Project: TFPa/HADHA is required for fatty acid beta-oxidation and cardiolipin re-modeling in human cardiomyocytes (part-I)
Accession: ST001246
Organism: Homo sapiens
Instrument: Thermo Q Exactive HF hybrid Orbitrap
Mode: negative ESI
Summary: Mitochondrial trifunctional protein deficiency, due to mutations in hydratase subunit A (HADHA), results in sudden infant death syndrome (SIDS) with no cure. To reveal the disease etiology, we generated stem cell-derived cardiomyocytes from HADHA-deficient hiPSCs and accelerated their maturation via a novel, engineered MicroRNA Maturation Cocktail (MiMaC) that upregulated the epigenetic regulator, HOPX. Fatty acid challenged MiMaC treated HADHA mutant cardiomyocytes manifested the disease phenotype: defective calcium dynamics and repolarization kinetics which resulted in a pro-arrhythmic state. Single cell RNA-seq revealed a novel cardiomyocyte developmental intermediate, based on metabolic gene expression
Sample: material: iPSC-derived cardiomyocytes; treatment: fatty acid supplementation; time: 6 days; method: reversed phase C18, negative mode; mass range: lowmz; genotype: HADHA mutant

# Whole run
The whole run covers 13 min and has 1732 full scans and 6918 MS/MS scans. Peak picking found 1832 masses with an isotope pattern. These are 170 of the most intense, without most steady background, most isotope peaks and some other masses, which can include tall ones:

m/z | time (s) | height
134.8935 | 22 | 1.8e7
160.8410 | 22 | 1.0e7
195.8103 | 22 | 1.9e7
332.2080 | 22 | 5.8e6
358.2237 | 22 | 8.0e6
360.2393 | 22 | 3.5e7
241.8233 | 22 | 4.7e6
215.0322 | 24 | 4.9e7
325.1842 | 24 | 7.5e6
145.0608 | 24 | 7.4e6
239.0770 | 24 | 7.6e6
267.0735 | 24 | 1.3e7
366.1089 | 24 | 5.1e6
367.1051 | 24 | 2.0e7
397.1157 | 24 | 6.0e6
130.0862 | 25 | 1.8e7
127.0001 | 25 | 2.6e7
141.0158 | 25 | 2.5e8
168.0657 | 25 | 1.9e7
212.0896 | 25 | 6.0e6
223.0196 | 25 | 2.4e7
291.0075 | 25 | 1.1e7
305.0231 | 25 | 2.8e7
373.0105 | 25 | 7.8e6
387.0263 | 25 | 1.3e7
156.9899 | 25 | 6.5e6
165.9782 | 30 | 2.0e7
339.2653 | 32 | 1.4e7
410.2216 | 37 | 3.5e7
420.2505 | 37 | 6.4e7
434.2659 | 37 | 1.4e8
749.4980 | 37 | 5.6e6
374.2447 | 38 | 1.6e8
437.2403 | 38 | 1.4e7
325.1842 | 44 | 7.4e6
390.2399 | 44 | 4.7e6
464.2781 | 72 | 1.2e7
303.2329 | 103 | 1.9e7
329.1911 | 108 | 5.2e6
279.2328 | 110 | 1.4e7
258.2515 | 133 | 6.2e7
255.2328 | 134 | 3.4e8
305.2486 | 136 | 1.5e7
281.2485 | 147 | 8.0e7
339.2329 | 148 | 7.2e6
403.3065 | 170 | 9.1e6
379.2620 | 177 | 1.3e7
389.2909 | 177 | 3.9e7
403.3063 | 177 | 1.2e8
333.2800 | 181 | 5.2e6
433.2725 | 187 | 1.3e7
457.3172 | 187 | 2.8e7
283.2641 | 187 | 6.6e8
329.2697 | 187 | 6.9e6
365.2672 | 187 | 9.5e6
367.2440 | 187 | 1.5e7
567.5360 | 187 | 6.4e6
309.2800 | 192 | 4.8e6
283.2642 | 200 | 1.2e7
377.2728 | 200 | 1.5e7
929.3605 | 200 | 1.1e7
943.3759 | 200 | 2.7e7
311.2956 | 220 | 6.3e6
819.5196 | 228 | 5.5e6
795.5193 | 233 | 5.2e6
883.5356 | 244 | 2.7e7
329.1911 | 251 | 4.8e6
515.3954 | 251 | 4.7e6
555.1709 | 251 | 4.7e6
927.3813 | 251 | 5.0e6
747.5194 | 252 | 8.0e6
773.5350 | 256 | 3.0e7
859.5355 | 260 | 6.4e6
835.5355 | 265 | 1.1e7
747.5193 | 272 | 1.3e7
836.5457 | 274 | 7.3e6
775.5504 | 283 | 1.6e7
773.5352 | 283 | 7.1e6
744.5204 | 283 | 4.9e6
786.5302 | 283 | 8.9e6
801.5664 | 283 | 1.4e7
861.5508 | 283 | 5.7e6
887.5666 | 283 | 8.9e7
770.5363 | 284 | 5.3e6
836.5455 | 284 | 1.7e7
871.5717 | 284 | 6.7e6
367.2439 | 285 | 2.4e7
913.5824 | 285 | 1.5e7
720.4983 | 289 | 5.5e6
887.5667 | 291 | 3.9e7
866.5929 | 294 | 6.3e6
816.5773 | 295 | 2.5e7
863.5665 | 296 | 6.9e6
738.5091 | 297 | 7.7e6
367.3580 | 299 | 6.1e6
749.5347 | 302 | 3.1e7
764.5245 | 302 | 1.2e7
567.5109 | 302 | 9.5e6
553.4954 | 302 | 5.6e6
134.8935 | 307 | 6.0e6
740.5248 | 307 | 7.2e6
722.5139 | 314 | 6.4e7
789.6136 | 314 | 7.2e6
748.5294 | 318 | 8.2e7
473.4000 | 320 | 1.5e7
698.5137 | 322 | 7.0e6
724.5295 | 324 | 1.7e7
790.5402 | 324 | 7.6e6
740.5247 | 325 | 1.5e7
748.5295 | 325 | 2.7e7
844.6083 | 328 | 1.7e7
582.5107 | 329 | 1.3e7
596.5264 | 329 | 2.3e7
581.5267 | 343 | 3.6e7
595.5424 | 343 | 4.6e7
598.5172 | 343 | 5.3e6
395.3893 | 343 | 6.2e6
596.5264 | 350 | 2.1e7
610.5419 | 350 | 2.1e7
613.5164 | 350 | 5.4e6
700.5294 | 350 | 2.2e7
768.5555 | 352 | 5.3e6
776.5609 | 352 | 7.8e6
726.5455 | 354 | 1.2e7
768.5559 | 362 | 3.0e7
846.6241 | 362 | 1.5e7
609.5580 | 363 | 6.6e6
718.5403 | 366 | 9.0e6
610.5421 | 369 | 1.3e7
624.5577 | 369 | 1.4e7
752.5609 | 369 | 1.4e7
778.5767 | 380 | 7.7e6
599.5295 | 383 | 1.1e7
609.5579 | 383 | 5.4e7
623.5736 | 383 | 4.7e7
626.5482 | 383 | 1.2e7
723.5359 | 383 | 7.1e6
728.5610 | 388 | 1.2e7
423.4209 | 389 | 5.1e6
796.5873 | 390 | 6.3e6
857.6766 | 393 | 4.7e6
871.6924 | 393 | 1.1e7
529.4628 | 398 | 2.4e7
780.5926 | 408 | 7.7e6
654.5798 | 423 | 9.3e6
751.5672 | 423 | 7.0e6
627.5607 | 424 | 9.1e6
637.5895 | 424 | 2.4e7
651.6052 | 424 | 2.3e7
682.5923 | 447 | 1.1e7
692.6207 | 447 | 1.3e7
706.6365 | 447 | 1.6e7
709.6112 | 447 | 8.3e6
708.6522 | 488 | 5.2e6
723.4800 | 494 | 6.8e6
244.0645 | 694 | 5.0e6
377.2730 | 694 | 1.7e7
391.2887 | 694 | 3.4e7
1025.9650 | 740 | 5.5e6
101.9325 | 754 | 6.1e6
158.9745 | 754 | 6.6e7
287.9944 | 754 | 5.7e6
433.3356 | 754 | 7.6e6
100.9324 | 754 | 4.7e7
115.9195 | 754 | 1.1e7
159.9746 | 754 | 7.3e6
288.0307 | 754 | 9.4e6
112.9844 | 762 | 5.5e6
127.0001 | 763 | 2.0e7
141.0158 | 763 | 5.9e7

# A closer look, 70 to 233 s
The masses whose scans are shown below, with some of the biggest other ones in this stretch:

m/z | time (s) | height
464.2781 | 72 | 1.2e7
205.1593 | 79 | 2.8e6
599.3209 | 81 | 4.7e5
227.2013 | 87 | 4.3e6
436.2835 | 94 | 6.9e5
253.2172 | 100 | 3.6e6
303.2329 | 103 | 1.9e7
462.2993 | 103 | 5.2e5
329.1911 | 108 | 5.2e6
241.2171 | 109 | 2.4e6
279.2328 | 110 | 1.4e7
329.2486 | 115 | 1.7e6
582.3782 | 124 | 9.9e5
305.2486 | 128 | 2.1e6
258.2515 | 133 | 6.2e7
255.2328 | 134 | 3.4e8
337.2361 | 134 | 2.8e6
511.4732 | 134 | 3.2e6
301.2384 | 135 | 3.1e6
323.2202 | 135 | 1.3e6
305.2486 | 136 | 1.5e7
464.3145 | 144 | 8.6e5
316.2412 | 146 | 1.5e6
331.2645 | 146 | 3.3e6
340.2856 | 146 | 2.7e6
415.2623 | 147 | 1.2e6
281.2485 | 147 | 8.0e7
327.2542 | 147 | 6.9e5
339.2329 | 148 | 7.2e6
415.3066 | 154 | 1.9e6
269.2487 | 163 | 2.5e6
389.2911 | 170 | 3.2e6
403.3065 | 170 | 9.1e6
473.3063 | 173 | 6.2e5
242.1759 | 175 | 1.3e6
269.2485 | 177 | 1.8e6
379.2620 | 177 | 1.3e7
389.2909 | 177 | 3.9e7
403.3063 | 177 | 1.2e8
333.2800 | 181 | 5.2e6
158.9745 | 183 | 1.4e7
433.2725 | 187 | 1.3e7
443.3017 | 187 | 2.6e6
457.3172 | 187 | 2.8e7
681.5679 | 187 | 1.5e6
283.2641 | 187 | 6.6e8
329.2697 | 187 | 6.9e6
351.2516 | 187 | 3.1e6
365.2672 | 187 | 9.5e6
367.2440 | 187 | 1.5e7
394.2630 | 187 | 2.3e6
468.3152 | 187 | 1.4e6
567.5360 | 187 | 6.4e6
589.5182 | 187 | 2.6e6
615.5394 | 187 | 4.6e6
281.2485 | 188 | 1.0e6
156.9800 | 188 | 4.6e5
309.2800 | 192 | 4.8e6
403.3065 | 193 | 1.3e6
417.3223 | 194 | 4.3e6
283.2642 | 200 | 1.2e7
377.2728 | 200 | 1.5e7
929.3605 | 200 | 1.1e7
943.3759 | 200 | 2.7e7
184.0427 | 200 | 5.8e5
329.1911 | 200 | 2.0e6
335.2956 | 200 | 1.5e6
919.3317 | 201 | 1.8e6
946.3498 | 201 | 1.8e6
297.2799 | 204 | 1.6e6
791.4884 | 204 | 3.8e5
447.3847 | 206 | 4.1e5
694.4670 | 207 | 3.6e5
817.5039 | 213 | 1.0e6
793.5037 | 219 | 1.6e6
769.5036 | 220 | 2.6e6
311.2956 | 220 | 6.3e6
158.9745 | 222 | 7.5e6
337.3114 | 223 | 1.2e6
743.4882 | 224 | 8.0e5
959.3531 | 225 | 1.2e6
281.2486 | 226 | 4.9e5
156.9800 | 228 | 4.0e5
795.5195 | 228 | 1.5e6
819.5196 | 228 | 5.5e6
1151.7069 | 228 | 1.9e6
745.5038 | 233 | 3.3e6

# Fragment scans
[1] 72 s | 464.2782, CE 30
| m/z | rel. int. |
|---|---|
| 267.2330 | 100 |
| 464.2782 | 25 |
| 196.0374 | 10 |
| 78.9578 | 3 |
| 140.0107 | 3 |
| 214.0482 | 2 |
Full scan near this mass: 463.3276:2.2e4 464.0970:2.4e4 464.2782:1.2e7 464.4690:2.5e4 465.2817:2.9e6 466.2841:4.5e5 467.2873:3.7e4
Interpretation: Lipid: LPE 17:1 (C22H44NO7P, [M-H]-).
Peak formulas, by exact mass:
  464.2782 precursor
  267.2330 C17H31O2-
  196.0374 C5H11NO5P-

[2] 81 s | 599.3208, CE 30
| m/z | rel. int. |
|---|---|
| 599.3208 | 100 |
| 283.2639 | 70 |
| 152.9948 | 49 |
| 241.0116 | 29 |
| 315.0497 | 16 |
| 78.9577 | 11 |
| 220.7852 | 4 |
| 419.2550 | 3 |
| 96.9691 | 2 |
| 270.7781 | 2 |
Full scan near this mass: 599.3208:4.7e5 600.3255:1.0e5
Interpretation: Level 3: LPI 18:0 | C27H53O12P | [M-H]-.
Peak formulas, by exact mass:
  599.3208 precursor
  283.2639 C18H35O2-
  241.0116 C6H10O8P-
  152.9948 C3H6O5P-

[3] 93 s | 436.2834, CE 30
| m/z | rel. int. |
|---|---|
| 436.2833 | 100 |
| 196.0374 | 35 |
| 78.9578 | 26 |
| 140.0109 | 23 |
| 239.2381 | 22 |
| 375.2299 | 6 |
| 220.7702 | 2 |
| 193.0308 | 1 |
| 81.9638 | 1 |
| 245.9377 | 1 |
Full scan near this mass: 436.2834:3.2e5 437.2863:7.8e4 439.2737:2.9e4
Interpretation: Ion formula C21H43NO6P-; adduct and structure open. Confidence 1.00. Class: Glycerophospholipids.
Peak formulas, by exact mass:
  436.2833 precursor
  375.2299 C19H36O5P-
  239.2381 C16H31O-
  196.0374 C5H11NO5P-
  140.0109 C2H7NO4P-

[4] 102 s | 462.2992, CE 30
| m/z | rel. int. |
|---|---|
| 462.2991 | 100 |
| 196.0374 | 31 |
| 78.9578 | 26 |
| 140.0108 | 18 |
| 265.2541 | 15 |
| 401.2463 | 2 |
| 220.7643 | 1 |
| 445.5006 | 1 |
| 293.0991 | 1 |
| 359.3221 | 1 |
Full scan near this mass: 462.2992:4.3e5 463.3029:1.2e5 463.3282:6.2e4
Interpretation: Ion formula C23H45NO6P-; adduct and structure open. Confidence 1.00. Class: Glycerophospholipids.
Peak formulas, by exact mass:
  462.2991 precursor
  401.2463 C21H38O5P-
  265.2541 C18H33O-
  196.0374 C5H11NO5P-
  140.0108 C2H7NO4P-

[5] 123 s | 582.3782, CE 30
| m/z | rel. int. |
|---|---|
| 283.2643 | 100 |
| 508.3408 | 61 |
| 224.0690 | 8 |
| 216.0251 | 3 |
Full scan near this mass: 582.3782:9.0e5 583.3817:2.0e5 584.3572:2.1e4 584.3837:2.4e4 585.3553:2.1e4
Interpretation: C26H54NO7P, seen as [M+CH3COO]-: LPC 18:0. Branching and the place of the chain on the backbone are not determined. Class: lysophosphatidylcholine.
Peak formulas, by exact mass:
  508.3408 C25H51NO7P-
  283.2643 C18H35O2-
  224.0690 C7H15NO5P-

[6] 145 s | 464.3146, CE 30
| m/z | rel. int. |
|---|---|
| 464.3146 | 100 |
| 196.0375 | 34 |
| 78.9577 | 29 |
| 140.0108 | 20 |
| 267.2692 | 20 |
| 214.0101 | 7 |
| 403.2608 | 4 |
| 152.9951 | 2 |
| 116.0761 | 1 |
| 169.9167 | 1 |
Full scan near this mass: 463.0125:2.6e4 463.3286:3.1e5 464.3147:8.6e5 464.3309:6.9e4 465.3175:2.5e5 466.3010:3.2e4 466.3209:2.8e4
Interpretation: Ion formula C23H47NO6P-; adduct and structure open. Confidence 1.00. Class: Glycerophospholipids.
Peak formulas, by exact mass:
  464.3146 precursor
  403.2608 C21H40O5P-
  267.2692 C18H35O-
  196.0375 C5H11NO5P-
  152.9951 C3H6O5P-
  140.0108 C2H7NO4P-

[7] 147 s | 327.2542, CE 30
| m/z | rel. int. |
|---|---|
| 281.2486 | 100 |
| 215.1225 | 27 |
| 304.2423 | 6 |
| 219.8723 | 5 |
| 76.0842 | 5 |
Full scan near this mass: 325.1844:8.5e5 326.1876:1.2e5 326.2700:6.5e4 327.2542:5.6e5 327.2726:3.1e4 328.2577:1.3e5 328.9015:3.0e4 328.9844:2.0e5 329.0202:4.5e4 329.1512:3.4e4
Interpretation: Ion formula C19H35O4-; adduct and structure open. Confidence 0.92.
Peak formulas, by exact mass:
  281.2486 C18H33O2-

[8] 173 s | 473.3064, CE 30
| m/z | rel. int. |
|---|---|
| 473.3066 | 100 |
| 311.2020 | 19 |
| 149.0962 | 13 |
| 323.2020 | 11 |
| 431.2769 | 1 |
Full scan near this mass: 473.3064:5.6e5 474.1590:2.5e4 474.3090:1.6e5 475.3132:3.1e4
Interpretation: Ion formula C32H41O3-; adduct and structure open. Confidence 0.98. Class: Benzene and substituted derivatives.
Peak formulas, by exact mass:
  473.3066 precursor
  323.2020 C22H27O2-
  311.2020 C21H27O2-
  149.0962 C10H13O-

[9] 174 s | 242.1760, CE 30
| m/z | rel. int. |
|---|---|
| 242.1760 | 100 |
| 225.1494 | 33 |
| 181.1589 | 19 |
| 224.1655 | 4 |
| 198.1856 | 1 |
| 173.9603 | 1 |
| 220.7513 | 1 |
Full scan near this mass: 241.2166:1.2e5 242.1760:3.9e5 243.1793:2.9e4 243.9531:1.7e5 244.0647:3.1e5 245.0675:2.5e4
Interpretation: Ion C13H24NO3-, likely [M-H]- of C13H25NO3; structure open. Confidence 1.00. Class: Fatty Acyls.
Peak formulas, by exact mass:
  242.1760 precursor
  225.1494 C13H21O3-
  224.1655 C13H22NO2-
  198.1856 C12H24NO-
  181.1589 C12H21O-
Ranked candidates for C13H25NO3 [M-H]-:
  13-amino-13-oxotridecanoic acid, NC(=O)CCCCCCCCCCCC(=O)O (in silico), p=17%
  not listed, p=83%

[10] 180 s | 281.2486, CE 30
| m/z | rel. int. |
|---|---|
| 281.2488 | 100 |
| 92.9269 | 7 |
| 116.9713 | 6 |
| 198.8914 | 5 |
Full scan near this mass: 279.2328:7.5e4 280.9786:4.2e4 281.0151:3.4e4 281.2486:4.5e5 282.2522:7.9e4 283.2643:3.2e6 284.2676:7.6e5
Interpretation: Tentative composition C18H33O2-.

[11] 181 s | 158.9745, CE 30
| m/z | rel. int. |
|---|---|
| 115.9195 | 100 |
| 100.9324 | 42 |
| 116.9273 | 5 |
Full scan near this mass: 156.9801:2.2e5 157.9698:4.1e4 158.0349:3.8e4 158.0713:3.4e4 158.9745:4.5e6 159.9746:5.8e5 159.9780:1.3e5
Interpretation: Reads as inorganic or metal-containing ion. Confidence 0.80.

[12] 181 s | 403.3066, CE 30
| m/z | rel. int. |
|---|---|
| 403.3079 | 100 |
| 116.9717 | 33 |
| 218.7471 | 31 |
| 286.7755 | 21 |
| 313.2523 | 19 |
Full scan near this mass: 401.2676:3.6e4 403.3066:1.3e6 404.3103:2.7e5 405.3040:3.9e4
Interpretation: Tentative composition C22H43O6-.

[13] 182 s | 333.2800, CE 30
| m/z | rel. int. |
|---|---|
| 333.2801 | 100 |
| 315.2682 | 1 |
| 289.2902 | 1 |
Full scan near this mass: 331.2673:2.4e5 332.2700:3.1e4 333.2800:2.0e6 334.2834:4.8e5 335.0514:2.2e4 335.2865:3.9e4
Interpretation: Ion formula C22H37O2-; adduct and structure open.

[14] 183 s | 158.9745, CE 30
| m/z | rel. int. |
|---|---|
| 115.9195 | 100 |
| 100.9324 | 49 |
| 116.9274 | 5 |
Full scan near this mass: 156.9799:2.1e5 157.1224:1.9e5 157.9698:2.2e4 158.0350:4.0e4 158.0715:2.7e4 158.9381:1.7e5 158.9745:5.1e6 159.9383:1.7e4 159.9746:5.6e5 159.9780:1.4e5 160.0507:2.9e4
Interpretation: Reads as inorganic or metal-containing ion. Confidence 0.80.

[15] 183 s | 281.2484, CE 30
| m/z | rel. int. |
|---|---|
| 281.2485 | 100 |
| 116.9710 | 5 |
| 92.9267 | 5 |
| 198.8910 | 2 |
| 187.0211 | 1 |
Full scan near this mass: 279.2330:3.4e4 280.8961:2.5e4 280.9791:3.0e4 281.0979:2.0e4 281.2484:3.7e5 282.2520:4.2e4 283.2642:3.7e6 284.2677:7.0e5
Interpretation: Tentative composition C18H33O2-.

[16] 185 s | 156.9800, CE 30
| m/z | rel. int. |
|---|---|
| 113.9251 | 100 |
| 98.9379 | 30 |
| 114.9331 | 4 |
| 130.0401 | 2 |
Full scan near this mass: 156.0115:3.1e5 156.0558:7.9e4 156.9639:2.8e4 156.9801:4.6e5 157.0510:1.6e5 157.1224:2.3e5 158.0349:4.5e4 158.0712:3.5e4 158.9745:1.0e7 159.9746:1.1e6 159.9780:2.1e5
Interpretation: Reads as inorganic or metal-containing ion. Confidence 0.80.

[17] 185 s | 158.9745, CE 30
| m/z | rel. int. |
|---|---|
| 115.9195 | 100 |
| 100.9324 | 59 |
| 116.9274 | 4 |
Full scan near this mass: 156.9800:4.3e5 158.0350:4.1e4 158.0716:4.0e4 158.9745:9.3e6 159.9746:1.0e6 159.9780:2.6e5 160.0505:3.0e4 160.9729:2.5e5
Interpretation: Reads as inorganic or metal-containing ion. Confidence 0.80.

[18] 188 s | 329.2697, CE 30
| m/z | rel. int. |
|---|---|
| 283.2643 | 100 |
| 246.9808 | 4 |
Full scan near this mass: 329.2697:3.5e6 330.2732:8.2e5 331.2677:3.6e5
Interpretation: Ion formula C19H37O4-; adduct and structure open. Confidence 0.95.
Peak formulas, by exact mass:
  283.2643 C18H35O2-

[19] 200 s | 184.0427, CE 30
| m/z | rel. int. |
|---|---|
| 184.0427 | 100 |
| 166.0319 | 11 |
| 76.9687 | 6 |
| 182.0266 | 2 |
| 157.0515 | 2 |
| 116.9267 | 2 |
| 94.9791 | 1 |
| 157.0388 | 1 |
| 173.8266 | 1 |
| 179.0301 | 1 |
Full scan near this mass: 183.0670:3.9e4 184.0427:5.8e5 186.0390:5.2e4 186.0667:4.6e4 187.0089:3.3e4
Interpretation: Precursor loses H2O to 166.0319.

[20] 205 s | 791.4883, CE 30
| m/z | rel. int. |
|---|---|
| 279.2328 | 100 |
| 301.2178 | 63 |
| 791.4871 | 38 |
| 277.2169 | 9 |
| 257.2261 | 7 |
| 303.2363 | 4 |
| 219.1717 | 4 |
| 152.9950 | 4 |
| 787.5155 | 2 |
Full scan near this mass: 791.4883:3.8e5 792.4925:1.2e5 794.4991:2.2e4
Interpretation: phosphatidylglycerol (or its isomer BMP); PG 18:2_20:5; C44H73O10P; [M-H]-. Double-bond positions are not determined.
Peak formulas, by exact mass:
  791.4871 precursor
  301.2178 C20H29O2-
  279.2328 C18H31O2-
  277.2169 C18H29O2-

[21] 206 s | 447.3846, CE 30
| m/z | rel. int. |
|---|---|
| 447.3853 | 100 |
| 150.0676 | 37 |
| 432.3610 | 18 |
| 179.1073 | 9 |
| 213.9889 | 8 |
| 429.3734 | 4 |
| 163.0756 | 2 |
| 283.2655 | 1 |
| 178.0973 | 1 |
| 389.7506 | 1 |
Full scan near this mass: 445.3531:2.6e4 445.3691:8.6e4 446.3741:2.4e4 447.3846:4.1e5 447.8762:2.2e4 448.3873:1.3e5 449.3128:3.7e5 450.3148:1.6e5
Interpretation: Ion C29H51O3-, likely [M-H]- of C29H52O3; structure open. Confidence 0.96. Class: Prenol lipids.
Peak formulas, by exact mass:
  447.3853 precursor
  432.3610 C28H48O3-•
  429.3734 C29H49O2-
  179.1073 C11H15O2-
  163.0756 C10H11O2-
  150.0676 C9H10O2-•
Ranked candidates for C29H52O3 [M-H]-:
  Cc1c(C)c(O)c(CCC(C)(O)CCCC(C)CCCC(C)CCCC(C)C)c(C)c1O, p=49%
  Cc1c(C)c(O)c(CCC(C)CCCC(C)CCCC(C)CCCC(C)(C)O)c(C)c1O, p=13%
  CCCCCCCCCCCCCCCCC(C)(O)CCc1c(C)c(O)c(C)c(C)c1O, p=7%
  Cc1c(C)c(O)c(CCC(C)(O)C(C)(C)CCC(C)CC(C)(C)CCC(C)C)c(C)c1O, p=5%
  Cc1c(C)c(CCC(C)(O)CCCC(C)CCCC(C)CCCC(C)C)c(C)c(O)c1O, p=4%
  not listed, p=22%

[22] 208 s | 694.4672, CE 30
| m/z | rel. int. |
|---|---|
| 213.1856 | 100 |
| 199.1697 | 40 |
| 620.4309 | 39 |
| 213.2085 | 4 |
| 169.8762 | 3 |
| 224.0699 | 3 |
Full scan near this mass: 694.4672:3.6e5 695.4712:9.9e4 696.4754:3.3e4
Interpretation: Lipid: PC 12:0_13:0 (C33H66NO8P, [M+CH3COO]-).
Peak formulas, by exact mass:
  620.4309 C32H63NO8P-
  213.1856 C13H25O2-
  199.1697 C12H23O2-

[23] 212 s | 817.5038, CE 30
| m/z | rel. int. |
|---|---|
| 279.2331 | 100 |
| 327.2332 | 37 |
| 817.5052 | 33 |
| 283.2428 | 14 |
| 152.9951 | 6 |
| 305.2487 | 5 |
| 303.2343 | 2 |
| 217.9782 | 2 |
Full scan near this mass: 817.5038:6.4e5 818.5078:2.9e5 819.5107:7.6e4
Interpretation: Level 3: PG 18:2_22:6 | C46H75O10P | [M-H]-. Double-bond positions are not determined.
Peak formulas, by exact mass:
  817.5052 precursor
  327.2332 C22H31O2-
  305.2487 C20H33O2-
  283.2428 C21H31-
  279.2331 C18H31O2-
  152.9951 C3H6O5P-

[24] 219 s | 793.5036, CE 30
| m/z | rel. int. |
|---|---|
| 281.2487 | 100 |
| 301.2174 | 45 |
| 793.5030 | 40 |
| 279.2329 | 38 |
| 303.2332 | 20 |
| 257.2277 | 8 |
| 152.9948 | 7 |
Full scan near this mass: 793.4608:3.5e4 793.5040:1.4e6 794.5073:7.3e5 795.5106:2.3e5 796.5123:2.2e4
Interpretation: Fragments are those of a phosphatidylglycerol (or its isomer BMP). Mass fits PG 38:6, C44H75O10P, as [M-H]-. Only the total of carbons and double bonds is known.
Peak formulas, by exact mass:
  793.5030 precursor
  303.2332 C20H31O2-
  301.2174 C20H29O2-
  281.2487 C18H33O2-
  279.2329 C18H31O2-
  257.2277 C19H29-
  152.9948 C3H6O5P-

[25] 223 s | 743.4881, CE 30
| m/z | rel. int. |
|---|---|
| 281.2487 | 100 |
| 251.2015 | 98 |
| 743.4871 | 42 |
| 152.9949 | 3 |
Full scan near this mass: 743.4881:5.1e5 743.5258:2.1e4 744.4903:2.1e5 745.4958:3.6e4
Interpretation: Tentative composition C40H72O10P-.
Peak formulas, by exact mass:
  743.4871 precursor
  281.2487 C18H33O2-
  251.2015 C16H27O2-

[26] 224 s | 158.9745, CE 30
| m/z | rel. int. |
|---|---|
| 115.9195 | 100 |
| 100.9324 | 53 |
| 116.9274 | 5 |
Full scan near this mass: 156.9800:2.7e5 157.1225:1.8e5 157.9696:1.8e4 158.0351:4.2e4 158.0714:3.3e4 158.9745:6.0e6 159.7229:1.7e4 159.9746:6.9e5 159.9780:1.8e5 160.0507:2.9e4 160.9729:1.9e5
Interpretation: Reads as inorganic or metal-containing ion. Confidence 0.80.

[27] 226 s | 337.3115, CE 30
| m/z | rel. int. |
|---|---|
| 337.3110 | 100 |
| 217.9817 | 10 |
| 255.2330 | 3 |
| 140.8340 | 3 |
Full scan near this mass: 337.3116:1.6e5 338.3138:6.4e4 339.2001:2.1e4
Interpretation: Tentative composition C22H41O2-. This scan alone may not settle the call.

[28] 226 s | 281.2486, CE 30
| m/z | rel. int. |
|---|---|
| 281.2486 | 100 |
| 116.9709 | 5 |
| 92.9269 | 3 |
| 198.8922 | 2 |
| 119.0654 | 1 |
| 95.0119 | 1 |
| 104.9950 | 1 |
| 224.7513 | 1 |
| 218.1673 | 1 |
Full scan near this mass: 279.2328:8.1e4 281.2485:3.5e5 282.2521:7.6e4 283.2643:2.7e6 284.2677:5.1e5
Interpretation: Tentative composition C18H33O2-. May be an in-source fragment.

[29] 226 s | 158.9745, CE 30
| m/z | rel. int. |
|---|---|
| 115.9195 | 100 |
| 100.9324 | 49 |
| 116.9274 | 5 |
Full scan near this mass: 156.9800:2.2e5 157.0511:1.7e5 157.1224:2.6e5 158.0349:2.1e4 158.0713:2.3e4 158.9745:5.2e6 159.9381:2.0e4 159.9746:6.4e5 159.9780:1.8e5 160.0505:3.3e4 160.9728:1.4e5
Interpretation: Reads as inorganic or metal-containing ion. Confidence 0.80.

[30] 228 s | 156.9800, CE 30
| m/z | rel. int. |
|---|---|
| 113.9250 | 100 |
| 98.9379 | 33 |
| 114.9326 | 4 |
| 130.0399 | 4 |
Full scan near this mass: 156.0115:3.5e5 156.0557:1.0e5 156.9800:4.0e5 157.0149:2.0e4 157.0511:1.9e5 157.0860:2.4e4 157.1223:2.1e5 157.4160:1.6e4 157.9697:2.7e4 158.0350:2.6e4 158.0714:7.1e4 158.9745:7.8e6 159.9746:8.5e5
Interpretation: Reads as inorganic or metal-containing ion. Confidence 0.80. The spectrum may be mixed.

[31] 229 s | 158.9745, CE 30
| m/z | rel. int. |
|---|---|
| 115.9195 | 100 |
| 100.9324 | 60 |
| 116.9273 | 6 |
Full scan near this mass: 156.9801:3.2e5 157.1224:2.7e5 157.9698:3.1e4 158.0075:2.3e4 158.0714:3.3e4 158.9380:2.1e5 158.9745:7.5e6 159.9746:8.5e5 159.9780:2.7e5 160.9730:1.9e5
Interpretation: Reads as inorganic or metal-containing ion. Confidence 0.80.

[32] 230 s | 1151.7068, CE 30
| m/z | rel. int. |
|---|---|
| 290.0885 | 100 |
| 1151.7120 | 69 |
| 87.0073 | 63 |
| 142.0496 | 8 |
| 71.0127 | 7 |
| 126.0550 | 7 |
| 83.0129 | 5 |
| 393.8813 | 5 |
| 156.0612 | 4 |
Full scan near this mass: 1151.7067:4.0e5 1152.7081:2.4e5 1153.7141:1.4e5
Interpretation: Ion C57H103N2O21-, likely [M-H]- of C57H104N2O21; structure open. Confidence 0.93. Class: Sphingolipids.
Peak formulas, by exact mass:
  1151.7120 precursor
  290.0885 C11H16NO8-
  126.0550 C6H8NO2-
  83.0129 C4H3O2-

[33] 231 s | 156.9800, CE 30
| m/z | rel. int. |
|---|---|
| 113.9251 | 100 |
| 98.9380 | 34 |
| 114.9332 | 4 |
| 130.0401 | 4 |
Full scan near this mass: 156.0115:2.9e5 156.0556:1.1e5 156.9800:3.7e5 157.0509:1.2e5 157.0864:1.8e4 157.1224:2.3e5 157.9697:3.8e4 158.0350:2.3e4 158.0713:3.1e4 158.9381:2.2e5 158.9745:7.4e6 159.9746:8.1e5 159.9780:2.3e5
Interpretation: Reads as inorganic or metal-containing ion. Confidence 0.80. The spectrum may be mixed.

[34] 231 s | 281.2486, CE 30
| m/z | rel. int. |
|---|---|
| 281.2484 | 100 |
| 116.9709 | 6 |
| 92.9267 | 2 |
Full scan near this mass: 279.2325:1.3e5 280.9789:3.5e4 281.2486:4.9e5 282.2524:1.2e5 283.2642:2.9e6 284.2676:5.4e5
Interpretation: Reads as inorganic or metal-containing ion. This scan alone may not settle the call. Confidence 0.78.

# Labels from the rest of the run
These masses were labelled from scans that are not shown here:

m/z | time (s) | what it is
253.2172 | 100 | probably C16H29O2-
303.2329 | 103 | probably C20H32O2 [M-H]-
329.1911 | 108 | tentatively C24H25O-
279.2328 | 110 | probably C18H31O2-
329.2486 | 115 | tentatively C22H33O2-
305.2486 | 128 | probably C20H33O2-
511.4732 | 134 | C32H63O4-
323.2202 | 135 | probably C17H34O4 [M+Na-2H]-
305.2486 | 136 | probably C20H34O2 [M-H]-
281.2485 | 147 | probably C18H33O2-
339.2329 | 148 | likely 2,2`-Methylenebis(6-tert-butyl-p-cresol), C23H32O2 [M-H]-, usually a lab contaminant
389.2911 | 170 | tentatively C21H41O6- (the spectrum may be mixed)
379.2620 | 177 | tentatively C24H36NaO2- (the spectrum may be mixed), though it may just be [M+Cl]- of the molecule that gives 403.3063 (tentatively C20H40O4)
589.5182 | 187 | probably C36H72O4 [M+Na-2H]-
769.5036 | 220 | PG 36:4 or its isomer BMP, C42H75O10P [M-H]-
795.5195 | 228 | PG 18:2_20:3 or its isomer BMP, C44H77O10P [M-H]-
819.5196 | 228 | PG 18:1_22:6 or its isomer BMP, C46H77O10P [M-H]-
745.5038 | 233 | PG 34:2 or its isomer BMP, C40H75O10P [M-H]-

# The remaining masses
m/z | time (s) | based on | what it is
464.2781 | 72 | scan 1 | LPE 17:1, C22H44NO7P [M-H]-
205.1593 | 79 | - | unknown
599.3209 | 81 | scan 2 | LPI 18:0, C27H53O12P [M-H]-
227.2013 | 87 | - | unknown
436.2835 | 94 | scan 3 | C21H43NO6P-
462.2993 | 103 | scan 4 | C23H45NO6P-
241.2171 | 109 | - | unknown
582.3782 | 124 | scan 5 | putatively LPC 18:0, C26H54NO7P [M+CH3COO]-
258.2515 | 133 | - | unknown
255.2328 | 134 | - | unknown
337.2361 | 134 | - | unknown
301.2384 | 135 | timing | probably [M-H]- of the molecule that gives 323.2202 (C17H34O4)
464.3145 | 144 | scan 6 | C23H47NO6P-
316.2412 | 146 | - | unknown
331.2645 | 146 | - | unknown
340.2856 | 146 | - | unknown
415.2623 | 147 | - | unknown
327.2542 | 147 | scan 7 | C19H35O4-
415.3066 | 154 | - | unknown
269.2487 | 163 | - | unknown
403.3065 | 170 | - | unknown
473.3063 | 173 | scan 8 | C32H41O3-
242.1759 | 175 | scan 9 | probably C13H25NO3 [M-H]-
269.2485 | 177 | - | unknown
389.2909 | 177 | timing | probably [M+HCOO]- of the molecule that gives 403.3063 (tentatively C20H40O4)
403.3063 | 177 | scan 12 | tentatively C22H43O6-, which with 389.2909 fits [M+CH3COO]- of C20H40O4
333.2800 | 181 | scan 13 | probably C22H37O2-
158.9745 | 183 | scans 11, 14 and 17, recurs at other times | probably an inorganic or metal-containing ion (perhaps background, or a peak's tail)
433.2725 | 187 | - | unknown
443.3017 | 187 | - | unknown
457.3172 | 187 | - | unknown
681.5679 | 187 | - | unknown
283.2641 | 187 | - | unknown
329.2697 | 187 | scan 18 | C19H37O4-, which with 351.2516 and 365.2672 fits [M+HCOO]- of C18H36O2
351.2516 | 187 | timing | probably [M-H+HCOONa]- of the molecule that gives 329.2697 (C18H36O2)
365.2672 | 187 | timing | probably [M-H+CH3COONa]- of the molecule that gives 329.2697 (C18H36O2)
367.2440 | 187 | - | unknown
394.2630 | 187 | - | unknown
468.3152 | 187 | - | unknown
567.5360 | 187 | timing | probably [M-H]- of the molecule that gives 589.5182 (C36H72O4)
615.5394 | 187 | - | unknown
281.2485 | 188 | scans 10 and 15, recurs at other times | tentatively C18H33O2- (perhaps background, or a peak's tail)
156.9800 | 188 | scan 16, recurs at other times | probably an inorganic or metal-containing ion (perhaps background, or a peak's tail)
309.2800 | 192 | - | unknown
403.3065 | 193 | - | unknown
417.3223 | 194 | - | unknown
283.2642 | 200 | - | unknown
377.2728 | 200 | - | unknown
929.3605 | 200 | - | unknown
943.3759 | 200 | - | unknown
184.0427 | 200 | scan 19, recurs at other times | unknown (perhaps background, or a peak's tail)
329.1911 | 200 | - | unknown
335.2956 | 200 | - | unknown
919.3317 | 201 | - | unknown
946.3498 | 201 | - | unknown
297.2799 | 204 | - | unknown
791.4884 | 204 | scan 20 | PG 18:2_20:5 or its isomer BMP, C44H73O10P [M-H]-
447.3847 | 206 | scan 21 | probably C29H52O3 [M-H]-
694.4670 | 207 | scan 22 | PC 12:0_13:0, C33H66NO8P [M+CH3COO]-
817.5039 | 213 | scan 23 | PG 18:2_22:6 or its isomer BMP, C46H75O10P [M-H]-
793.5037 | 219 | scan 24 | PG 38:6 or its isomer BMP, C44H75O10P [M-H]-
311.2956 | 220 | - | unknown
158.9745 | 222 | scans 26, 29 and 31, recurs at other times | probably an inorganic or metal-containing ion (perhaps background, or a peak's tail)
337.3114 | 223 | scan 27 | tentatively C22H41O2-
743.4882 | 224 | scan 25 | tentatively C40H72O10P-
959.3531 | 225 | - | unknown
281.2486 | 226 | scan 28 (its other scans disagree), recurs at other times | tentatively C18H33O2- (perhaps background, or a peak's tail)
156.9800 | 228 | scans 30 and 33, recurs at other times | probably an inorganic or metal-containing ion (perhaps background, or a peak's tail)
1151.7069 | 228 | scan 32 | probably C57H104N2O21 [M-H]-

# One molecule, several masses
- At 135 s, 2 masses probably come from one molecule, C17H34O4: 323.2202 [M+Na-2H]- and 301.2384 [M-H]-.
- At 177 s, 2 masses probably come from one molecule, C20H40O4: 403.3063 [M+CH3COO]- and 389.2909 [M+HCOO]-.
- At 187 s, 2 masses probably come from one molecule, C36H72O4: 589.5182 [M+Na-2H]- and 567.5360 [M-H]-.
- At 187 s, 3 masses probably come from one molecule, C18H36O2: 329.2697 [M+HCOO]-, 351.2516 [M-H+HCOONa]- and 365.2672 [M-H+CH3COONa]-.